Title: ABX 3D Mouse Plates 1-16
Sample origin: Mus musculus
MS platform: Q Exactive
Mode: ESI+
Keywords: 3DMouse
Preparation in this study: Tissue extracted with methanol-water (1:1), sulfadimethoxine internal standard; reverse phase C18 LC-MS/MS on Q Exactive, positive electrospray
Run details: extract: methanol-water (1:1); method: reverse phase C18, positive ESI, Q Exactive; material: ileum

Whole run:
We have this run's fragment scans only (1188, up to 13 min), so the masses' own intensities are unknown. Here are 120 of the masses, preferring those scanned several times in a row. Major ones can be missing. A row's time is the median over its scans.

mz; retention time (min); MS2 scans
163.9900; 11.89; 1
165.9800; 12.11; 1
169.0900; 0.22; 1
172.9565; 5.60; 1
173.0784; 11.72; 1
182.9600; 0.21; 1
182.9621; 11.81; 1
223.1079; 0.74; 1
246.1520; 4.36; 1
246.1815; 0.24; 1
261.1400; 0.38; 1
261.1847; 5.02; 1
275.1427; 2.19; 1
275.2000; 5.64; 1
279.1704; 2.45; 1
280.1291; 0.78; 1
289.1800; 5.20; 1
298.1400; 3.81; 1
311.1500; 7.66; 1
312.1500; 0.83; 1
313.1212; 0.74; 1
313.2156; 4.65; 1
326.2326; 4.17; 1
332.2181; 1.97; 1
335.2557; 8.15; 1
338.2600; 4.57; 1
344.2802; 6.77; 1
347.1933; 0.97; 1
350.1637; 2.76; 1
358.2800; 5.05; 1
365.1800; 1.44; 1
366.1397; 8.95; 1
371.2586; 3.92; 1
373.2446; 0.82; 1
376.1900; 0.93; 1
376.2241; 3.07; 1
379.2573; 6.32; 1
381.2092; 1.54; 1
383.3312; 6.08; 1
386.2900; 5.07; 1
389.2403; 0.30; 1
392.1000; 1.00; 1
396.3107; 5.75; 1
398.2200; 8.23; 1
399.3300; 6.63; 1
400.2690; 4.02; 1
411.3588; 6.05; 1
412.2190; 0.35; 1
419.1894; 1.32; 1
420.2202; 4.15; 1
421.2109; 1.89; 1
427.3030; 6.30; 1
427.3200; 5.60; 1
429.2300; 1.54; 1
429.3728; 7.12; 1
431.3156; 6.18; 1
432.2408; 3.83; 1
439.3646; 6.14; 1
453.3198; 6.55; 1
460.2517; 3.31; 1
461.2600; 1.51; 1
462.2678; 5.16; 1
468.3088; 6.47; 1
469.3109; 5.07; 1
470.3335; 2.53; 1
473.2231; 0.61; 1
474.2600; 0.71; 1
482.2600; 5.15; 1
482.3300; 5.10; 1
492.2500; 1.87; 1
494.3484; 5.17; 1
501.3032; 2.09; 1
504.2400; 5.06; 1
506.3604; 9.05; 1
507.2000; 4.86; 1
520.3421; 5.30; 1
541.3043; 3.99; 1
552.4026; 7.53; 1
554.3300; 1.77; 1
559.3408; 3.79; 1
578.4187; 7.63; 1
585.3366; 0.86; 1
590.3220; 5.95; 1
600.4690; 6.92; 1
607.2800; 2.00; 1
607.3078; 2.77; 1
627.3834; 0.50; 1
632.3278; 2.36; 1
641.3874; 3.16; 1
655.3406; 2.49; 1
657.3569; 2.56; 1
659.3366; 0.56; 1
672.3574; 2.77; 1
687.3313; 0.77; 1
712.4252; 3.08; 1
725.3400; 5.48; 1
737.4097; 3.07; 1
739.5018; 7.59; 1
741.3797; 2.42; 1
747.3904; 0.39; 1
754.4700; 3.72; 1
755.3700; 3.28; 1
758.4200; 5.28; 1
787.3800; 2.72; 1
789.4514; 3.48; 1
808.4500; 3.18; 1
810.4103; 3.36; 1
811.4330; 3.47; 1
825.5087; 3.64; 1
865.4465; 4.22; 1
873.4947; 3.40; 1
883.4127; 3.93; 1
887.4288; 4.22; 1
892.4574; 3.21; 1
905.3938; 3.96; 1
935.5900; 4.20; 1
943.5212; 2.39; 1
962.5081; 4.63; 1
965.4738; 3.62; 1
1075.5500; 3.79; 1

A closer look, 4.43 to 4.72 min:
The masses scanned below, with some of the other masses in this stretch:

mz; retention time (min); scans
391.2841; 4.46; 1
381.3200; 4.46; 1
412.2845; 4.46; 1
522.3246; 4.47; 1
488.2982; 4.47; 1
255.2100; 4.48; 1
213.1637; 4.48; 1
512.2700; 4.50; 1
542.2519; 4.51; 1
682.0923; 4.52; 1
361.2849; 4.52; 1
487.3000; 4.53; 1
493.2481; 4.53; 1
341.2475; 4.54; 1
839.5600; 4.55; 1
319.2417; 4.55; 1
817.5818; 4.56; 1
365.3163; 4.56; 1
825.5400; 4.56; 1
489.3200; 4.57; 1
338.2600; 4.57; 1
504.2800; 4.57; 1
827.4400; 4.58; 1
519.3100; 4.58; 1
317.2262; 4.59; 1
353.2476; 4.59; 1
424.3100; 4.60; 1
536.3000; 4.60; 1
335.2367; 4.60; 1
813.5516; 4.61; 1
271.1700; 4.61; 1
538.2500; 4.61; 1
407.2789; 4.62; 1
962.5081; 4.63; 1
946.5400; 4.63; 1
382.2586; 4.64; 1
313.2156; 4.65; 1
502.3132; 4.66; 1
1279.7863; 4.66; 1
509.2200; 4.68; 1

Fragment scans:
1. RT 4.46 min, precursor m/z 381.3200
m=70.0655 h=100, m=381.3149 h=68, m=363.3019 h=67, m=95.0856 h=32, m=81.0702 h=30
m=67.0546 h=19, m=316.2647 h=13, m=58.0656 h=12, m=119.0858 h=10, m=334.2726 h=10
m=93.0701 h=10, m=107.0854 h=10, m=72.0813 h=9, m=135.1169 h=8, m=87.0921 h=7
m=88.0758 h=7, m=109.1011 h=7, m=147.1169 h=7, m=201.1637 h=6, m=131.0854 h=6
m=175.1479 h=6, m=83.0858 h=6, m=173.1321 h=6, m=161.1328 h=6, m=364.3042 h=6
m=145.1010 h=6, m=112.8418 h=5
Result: Low-mass fragments fit 173.1321 C13H17+, 161.1328 C12H17+, 147.1169 C11H15+, 145.1010 C11H13+, 135.1169 C10H15+, 131.0854 C10H11+, 119.0858 C9H11+, 109.1011 C8H13+, 107.0854 C8H11+, 95.0856 C7H11+, 93.0701 C7H9+, 88.0758 C4H10NO+, 87.0921 C4H11N2+, 83.0858 C6H11+, 81.0702 C6H9+, 72.0813 C4H10N+, 70.0655 C4H8N+, 67.0546 C5H7+, 58.0656 C3H8N+.

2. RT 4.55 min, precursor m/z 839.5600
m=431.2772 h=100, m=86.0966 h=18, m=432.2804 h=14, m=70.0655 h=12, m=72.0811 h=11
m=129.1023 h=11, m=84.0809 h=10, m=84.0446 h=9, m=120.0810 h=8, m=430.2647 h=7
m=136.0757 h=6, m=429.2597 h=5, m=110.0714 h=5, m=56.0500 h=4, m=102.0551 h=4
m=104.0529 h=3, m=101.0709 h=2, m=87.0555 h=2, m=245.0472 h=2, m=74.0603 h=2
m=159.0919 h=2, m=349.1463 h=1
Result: Low-mass fragments fit 120.0810 C8H10N+, 86.0966 C5H12N+, 84.0809 C5H10N+, 84.0446 C4H6NO+, 72.0811 C4H10N+, 70.0655 C4H8N+.

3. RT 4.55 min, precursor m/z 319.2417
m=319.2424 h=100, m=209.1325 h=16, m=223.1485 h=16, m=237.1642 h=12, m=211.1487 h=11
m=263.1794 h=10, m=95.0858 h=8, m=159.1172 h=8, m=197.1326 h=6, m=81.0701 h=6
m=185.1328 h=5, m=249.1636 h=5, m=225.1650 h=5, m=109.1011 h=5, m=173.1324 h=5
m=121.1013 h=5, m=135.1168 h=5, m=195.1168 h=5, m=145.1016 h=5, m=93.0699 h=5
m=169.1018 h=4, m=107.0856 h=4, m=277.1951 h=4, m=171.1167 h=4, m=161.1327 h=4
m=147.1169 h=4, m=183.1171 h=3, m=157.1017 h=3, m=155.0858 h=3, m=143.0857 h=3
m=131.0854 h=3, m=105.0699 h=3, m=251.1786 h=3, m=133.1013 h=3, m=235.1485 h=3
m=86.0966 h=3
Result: Mass differences fit C3H6 to 277.1951, C4H8 to 263.1794, C5H8 to 251.1786. Low-mass fragments fit 173.1324 C13H17+, 171.1167 C13H15+, 169.1018 C13H13+, 161.1327 C12H17+, 159.1172 C12H15+, 157.1017 C12H13+, 155.0858 C12H11+, 147.1169 C11H15+, 145.1016 C11H13+, 143.0857 C11H11+, 135.1168 C10H15+, 133.1013 C10H13+, 131.0854 C10H11+, 121.1013 C9H13+, 109.1011 C8H13+, 107.0856 C8H11+, 105.0699 C8H9+, 95.0858 C7H11+, 93.0699 C7H9+, 86.0966 C5H12N+, 81.0701 C6H9+.

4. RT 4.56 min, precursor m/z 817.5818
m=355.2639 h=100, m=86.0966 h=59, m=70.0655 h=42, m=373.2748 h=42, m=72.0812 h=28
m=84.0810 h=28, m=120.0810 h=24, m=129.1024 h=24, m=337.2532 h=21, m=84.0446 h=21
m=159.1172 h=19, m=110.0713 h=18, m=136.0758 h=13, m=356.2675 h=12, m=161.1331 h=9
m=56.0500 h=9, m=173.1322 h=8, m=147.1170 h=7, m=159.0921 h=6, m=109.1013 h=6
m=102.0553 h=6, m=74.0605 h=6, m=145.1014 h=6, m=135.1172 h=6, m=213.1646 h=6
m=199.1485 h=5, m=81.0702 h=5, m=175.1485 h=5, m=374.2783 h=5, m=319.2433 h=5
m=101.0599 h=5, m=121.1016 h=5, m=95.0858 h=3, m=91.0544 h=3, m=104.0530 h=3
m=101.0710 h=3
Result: Low-mass fragments fit 173.1322 C13H17+, 161.1331 C12H17+, 159.1172 C12H15+, 159.0921 C10H11N2+, 147.1170 C11H15+, 145.1014 C11H13+, 136.0758 C8H10NO+, 135.1172 C10H15+, 120.0810 C8H10N+, 110.0713 C5H8N3+, 109.1013 C8H13+, 102.0553 C4H8NO2+, 86.0966 C5H12N+, 84.0810 C5H10N+, 84.0446 C4H6NO+, 81.0702 C6H9+, 74.0605 C3H8NO+, 72.0812 C4H10N+, 70.0655 C4H8N+, 56.0500 C3H6N+.

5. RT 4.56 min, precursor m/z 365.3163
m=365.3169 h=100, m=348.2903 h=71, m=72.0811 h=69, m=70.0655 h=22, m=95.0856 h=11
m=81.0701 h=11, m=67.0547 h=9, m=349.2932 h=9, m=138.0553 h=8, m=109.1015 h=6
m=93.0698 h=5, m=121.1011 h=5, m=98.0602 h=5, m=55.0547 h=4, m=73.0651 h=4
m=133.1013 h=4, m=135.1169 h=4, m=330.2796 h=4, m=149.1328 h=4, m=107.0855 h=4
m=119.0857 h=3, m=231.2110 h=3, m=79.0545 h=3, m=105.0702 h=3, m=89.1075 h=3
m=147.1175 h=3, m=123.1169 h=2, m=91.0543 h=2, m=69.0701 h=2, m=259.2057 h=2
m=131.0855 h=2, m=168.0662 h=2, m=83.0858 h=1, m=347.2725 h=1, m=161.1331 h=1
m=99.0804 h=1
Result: Tentatively the lipid FA 18:3;O amide of putrescine (C22H40N2O2, [M+H]+).
Peak assignments:
  365.3169 C22H41N2O2+ (precursor)
  348.2903 C22H38NO2+
  330.2796 C22H36NO+
  231.2110 C17H27+
  149.1328 C11H17+
  147.1175 C11H15+
  138.0553 C7H8NO2+
  135.1169 C10H15+
  133.1013 C10H13+
  121.1011 C9H13+
  119.0857 C9H11+
  109.1015 C8H13+
  107.0855 C8H11+
  105.0702 C8H9+
  98.0602 C5H8NO+
  95.0856 C7H11+
  93.0698 C7H9+
  89.1075 C4H13N2+
  81.0701 C6H9+
  79.0545 C6H7+
  73.0651 C4H9O+
  72.0811 C4H10N+
  70.0655 C4H8N+
  67.0547 C5H7+
  55.0547 C4H7+

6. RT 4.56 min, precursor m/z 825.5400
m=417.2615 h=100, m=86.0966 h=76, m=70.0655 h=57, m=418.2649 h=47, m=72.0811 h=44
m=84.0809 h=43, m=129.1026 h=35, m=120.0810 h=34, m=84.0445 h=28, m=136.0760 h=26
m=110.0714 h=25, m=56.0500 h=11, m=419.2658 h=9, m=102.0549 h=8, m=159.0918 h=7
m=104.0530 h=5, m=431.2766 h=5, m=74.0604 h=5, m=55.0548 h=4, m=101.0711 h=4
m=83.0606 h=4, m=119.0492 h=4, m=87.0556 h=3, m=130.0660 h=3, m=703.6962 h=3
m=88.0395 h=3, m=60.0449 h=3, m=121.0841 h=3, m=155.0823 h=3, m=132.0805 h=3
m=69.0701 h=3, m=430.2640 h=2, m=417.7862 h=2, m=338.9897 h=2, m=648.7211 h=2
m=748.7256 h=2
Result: Low-mass fragments fit 159.0918 C10H11N2+, 136.0760 C8H10NO+, 120.0810 C8H10N+, 110.0714 C5H8N3+, 102.0549 C4H8NO2+, 86.0966 C5H12N+, 84.0809 C5H10N+, 84.0445 C4H6NO+, 72.0811 C4H10N+, 70.0655 C4H8N+, 56.0500 C3H6N+.

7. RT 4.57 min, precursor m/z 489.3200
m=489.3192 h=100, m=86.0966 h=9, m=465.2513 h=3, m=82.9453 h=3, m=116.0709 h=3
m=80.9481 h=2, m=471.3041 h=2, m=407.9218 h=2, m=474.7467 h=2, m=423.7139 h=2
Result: Low-mass fragments fit 116.0709 C5H10NO2+, 86.0966 C5H12N+.

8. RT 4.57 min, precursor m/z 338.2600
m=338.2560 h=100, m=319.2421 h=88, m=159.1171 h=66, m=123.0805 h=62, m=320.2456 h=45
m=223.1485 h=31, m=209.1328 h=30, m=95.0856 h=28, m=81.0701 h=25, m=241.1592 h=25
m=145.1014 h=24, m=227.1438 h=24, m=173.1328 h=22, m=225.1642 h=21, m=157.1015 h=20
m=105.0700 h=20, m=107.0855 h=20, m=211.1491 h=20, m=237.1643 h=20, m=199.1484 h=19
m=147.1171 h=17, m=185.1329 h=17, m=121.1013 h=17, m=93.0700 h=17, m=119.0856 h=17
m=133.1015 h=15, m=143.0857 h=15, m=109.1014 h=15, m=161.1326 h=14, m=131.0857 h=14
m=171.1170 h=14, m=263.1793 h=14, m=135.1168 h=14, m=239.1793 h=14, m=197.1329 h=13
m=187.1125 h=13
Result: Low-mass fragments fit 173.1328 C13H17+, 171.1170 C13H15+, 161.1326 C12H17+, 159.1171 C12H15+, 157.1015 C12H13+, 147.1171 C11H15+, 145.1014 C11H13+, 143.0857 C11H11+, 135.1168 C10H15+, 133.1015 C10H13+, 131.0857 C10H11+, 123.0805 C8H11O+, 121.1013 C9H13+, 119.0856 C9H11+, 109.1014 C8H13+, 107.0855 C8H11+, 105.0700 C8H9+, 95.0856 C7H11+, 93.0700 C7H9+, 81.0701 C6H9+.

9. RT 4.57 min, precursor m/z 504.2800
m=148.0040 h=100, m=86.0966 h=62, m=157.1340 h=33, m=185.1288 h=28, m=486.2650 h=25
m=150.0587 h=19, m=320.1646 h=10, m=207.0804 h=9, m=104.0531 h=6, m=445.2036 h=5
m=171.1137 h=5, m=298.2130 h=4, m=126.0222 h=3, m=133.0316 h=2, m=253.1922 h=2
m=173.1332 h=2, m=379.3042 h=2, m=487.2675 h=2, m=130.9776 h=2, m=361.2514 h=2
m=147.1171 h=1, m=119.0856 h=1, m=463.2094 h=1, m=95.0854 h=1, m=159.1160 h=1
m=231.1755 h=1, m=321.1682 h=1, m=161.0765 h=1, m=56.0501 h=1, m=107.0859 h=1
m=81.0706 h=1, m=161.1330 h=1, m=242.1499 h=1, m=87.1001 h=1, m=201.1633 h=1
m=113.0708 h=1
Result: Low-mass fragments fit 157.1340 C8H17N2O+, 86.0966 C5H12N+.

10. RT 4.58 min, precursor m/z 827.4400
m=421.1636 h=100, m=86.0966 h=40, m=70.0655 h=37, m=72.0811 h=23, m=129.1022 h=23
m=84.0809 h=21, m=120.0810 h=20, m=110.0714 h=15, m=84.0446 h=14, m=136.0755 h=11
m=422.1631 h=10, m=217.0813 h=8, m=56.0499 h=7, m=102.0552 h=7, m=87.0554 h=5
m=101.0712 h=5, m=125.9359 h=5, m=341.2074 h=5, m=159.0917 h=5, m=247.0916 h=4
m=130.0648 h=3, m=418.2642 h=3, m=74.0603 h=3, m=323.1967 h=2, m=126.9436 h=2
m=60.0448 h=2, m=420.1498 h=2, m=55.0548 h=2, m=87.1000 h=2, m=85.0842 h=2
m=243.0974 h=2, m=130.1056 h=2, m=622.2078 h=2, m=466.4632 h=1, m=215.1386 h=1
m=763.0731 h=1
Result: Low-mass fragments fit 120.0810 C8H10N+, 110.0714 C5H8N3+, 102.0552 C4H8NO2+, 101.0712 C4H9N2O+, 87.0554 C3H7N2O+, 86.0966 C5H12N+, 84.0809 C5H10N+, 84.0446 C4H6NO+, 72.0811 C4H10N+, 70.0655 C4H8N+, 56.0499 C3H6N+.

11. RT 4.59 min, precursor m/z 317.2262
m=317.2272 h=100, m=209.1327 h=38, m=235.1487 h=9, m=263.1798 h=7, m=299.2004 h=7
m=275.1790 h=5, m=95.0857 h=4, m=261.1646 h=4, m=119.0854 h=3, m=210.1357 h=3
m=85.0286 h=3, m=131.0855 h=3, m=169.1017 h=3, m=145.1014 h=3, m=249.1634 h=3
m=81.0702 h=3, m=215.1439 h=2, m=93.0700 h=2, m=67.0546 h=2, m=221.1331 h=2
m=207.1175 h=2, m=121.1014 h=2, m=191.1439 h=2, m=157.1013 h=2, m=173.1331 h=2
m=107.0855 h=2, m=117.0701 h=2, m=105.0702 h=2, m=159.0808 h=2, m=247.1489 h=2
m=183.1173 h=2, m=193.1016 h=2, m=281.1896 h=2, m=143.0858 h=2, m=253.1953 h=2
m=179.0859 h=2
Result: Ion formula probably C24H29+.
Peak assignments:
  317.2272 C24H29+ (precursor)
  275.1790 C21H23+
  263.1798 C20H23+
  261.1646 C20H21+
  253.1953 C19H25+
  249.1634 C19H21+
  247.1489 C19H19+
  235.1487 C18H19+
  221.1331 C17H17+
  209.1327 C16H17+
  207.1175 C16H15+
  193.1016 C15H13+
  183.1173 C14H15+
  179.0859 C14H11+
  173.1331 C13H17+
  169.1017 C13H13+
  157.1013 C12H13+
  145.1014 C11H13+
  143.0858 C11H11+
  131.0855 C10H11+
  121.1014 C9H13+
  119.0854 C9H11+
  117.0701 C9H9+
  107.0855 C8H11+
  105.0702 C8H9+
  95.0857 C7H11+
  93.0700 C7H9+
  81.0702 C6H9+
  67.0546 C5H7+

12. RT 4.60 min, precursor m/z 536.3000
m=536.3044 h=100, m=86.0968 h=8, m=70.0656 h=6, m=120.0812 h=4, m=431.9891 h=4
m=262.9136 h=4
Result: Ion formula probably C27H47NNaO6S+. A better scan would help confirm this.
Peak assignments:
  536.3044 C27H47NNaO6S+ (precursor)
  120.0812 C8H10N+
  86.0968 C5H12N+
  70.0656 C4H8N+
Structure candidates for C27H47NO6S [M+Na]+, most likely first:
  COC1CCC2(C)C(C1)CC(O)C1C2CCC2(C)C(C(C)CCC(=O)NCCS(=O)(=O)O)CCC12, p=0.05
  CC(CCCC(=O)NCCS(=O)(=O)O)C1CCC2C1C(C)CC1C2C(O)CC2CC(O)CCC21C, p=0.04
  COC1CC2CC(O)CCC2(C)C2CCC3(C)C(C(C)CCC(=O)NCCS(=O)(=O)O)CCC3C12, p=0.03
  not listed, p=0.88

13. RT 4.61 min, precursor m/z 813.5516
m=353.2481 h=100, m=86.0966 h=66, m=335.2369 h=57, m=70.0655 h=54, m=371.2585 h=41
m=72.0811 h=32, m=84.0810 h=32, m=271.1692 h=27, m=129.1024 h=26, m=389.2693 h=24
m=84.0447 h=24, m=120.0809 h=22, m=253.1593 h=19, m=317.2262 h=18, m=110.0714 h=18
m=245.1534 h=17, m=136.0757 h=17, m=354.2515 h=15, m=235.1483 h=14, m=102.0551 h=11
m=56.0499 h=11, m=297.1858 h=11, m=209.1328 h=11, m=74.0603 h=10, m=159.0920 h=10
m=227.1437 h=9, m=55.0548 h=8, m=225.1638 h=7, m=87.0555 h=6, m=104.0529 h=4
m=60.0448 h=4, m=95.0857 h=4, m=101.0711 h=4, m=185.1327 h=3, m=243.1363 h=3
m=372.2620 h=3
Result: Low-mass fragments fit 159.0920 C10H11N2+, 120.0809 C8H10N+, 110.0714 C5H8N3+, 102.0551 C4H8NO2+, 87.0555 C3H7N2O+, 86.0966 C5H12N+, 84.0810 C5H10N+, 84.0447 C4H6NO+, 74.0603 C3H8NO+, 72.0811 C4H10N+, 70.0655 C4H8N+, 56.0499 C3H6N+, 55.0548 C4H7+.

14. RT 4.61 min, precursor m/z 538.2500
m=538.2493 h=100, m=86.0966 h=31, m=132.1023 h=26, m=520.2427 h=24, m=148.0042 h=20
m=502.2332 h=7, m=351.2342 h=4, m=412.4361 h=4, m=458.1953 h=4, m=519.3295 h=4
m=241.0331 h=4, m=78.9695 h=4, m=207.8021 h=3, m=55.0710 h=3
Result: Low-mass fragments fit 132.1023 C6H14NO2+, 86.0966 C5H12N+. Ranked ion formulas (unconfirmed): C30H34F2N3O4+, score 0.17; C27H35F3N3O5+, score 0.11; C24H41KN3O8+, score 0.11.

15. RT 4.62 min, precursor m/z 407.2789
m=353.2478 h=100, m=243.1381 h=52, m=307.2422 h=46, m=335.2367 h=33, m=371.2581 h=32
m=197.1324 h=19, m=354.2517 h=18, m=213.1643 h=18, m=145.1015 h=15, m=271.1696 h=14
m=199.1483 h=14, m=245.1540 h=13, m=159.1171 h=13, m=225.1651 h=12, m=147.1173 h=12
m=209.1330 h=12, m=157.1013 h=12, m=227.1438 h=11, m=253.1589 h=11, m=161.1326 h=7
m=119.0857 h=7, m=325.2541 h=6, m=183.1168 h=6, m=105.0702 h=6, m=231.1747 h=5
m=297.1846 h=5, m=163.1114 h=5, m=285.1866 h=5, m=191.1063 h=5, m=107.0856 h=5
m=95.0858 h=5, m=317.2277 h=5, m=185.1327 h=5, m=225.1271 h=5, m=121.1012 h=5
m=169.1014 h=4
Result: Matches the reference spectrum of 3-alpha-7-beta-12-keto. Formula C24H38O5, ion [M+H]+, structure CC(CCC(=O)O)C1CCC2C3C(O)CC4CC(O)CCC4(C)C3CC(=O)C12C.
Peak assignments:
  371.2581 C24H35O3+
  353.2478 C24H33O2+
  335.2367 C24H31O+
  325.2541 C23H33O+
  317.2277 C24H29+
  307.2422 C23H31+
  245.1540 C16H21O2+
  231.1747 C16H23O+
  213.1643 C16H21+
  209.1330 C16H17+
  199.1483 C15H19+
  197.1324 C15H17+
  191.1063 C12H15O2+
  185.1327 C14H17+
  183.1168 C14H15+
  169.1014 C13H13+
  163.1114 C11H15O+
  161.1326 C12H17+
  159.1171 C12H15+
  157.1013 C12H13+
  147.1173 C11H15+
  145.1015 C11H13+
  121.1012 C9H13+
  119.0857 C9H11+
  107.0856 C8H11+
  105.0702 C8H9+
  95.0858 C7H11+

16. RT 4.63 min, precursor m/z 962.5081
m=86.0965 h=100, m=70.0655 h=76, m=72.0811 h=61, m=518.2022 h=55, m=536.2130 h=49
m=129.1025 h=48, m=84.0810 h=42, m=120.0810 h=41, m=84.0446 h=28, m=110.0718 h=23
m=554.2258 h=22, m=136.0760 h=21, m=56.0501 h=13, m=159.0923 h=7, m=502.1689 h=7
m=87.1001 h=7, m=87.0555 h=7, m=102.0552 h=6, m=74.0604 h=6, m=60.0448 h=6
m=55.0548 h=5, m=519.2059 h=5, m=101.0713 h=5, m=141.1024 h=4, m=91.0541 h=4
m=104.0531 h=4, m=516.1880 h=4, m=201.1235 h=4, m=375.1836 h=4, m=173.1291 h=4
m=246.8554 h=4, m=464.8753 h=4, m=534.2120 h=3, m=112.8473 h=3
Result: Low-mass fragments fit 159.0923 C10H11N2+, 136.0760 C8H10NO+, 120.0810 C8H10N+, 102.0552 C4H8NO2+, 87.0555 C3H7N2O+, 86.0965 C5H12N+, 84.0810 C5H10N+, 84.0446 C4H6NO+, 74.0604 C3H8NO+, 72.0811 C4H10N+, 70.0655 C4H8N+, 60.0448 C2H6NO+, 56.0501 C3H6N+, 55.0548 C4H7+.

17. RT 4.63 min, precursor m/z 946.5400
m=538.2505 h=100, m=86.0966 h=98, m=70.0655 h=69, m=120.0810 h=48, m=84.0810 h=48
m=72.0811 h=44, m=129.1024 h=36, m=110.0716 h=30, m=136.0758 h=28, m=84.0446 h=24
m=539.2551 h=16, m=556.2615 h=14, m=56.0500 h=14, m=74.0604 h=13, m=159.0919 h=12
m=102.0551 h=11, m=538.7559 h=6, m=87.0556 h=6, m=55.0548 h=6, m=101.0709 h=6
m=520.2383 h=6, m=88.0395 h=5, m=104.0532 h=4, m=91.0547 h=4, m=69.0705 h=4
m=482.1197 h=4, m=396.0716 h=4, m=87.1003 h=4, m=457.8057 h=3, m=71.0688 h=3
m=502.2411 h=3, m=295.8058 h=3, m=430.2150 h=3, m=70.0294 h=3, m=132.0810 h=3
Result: Low-mass fragments fit 159.0919 C10H11N2+, 136.0758 C8H10NO+, 120.0810 C8H10N+, 110.0716 C5H8N3+, 102.0551 C4H8NO2+, 101.0709 C4H9N2O+, 87.0556 C3H7N2O+, 86.0966 C5H12N+, 84.0810 C5H10N+, 84.0446 C4H6NO+, 74.0604 C3H8NO+, 72.0811 C4H10N+, 70.0655 C4H8N+, 56.0500 C3H6N+, 55.0548 C4H7+.

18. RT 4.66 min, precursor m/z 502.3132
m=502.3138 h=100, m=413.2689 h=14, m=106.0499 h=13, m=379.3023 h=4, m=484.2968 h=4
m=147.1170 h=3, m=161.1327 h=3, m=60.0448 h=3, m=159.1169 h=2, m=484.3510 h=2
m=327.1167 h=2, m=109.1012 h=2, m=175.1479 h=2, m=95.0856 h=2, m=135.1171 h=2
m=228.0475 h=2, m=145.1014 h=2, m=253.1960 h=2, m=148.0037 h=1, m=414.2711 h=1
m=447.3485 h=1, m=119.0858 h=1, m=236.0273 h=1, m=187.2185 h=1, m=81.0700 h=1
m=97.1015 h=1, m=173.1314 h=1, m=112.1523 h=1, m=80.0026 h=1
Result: Ion formula probably C27H45NNaO6+. A better scan would help confirm this.
Peak assignments:
  502.3138 C27H45NNaO6+ (precursor)
  413.2689 C26H37O4+
  253.1960 C19H25+
  228.0475 C7H11NNaO6+
  175.1479 C13H19+
  161.1327 C12H17+
  159.1169 C12H15+
  147.1170 C11H15+
  145.1014 C11H13+
  135.1171 C10H15+
  119.0858 C9H11+
  109.1012 C8H13+
  106.0499 C3H8NO3+
  97.1015 C7H13+
  95.0856 C7H11+
  81.0700 C6H9+
  60.0448 C2H6NO+
Structure candidates for C27H45NO6 [M+Na]+, most likely first:
  Ala-CA, CC(NC(=O)CCC(C)C1CCC2C3C(O)CC4CC(O)CCC4(C)C3CC(O)C12C)C(=O)O, p=0.08
  COC(=O)CNC(=O)CCC(C)C1CCC2C3C(O)CC4CC(O)CCC4(C)C3CC(O)C12C (in silico), p=0.03
  not listed, p=0.89

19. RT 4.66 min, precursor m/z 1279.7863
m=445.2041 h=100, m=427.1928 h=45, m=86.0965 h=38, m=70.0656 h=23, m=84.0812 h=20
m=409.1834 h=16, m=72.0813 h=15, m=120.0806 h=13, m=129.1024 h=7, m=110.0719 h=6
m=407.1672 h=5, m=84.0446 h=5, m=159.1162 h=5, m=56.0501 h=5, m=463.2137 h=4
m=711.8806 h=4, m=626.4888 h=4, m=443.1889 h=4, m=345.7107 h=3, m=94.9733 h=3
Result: Low-mass fragments fit 120.0806 C8H10N+, 86.0965 C5H12N+, 84.0812 C5H10N+, 72.0813 C4H10N+, 70.0656 C4H8N+.

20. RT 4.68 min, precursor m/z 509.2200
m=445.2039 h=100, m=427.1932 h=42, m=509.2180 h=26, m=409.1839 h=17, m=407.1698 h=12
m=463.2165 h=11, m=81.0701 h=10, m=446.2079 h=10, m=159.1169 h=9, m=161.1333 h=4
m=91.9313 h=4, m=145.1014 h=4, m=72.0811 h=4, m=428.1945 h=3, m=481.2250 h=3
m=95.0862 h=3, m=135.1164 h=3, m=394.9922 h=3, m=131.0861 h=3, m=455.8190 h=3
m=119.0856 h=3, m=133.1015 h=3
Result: Mass differences fit CH2O2 to 463.2165, CH2O2 + H2O to 445.2039. Low-mass fragments fit 159.1169 C12H15+, 81.0701 C6H9+.

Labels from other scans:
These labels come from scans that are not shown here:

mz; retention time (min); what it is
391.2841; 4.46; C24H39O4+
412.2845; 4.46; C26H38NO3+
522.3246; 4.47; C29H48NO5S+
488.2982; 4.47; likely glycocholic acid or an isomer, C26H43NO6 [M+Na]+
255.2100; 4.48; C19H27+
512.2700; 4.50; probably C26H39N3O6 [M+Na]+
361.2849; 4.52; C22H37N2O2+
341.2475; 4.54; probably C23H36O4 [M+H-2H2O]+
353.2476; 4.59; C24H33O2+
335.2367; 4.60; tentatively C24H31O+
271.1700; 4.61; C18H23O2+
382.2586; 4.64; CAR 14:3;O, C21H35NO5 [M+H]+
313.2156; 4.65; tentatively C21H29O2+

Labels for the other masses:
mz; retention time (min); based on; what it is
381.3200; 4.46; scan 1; not assigned
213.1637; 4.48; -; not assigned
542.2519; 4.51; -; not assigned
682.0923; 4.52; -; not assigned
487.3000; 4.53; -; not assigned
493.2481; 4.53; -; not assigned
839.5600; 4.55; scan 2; not assigned
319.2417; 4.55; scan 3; not assigned
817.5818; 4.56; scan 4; not assigned
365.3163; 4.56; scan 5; tentatively FA 18:3;O amide of putrescine, C22H40N2O2 [M+H]+
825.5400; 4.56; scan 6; not assigned
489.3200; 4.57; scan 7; not assigned
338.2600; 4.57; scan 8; not assigned
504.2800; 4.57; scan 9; not assigned
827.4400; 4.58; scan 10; not assigned
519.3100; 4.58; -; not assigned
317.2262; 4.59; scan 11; tentatively C24H29+
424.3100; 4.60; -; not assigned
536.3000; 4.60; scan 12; tentatively C27H47NNaO6S+
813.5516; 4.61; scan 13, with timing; probably [2M+H]+ of the molecule that gives 407.2789 (putatively 3-alpha-7-beta-12-keto)
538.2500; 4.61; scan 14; not assigned
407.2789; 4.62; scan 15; putatively 3-alpha-7-beta-12-keto, C24H38O5 [M+H]+
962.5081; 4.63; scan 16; not assigned
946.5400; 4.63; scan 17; not assigned
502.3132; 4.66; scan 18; tentatively C27H45NNaO6+
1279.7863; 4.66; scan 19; not assigned
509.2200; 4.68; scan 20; not assigned

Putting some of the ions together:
- At 4.62 min, 2 masses probably come from one molecule, putatively 3-alpha-7-beta-12-keto (C24H38O5): 407.2789 [M+H]+ and 813.5516 [2M+H]+.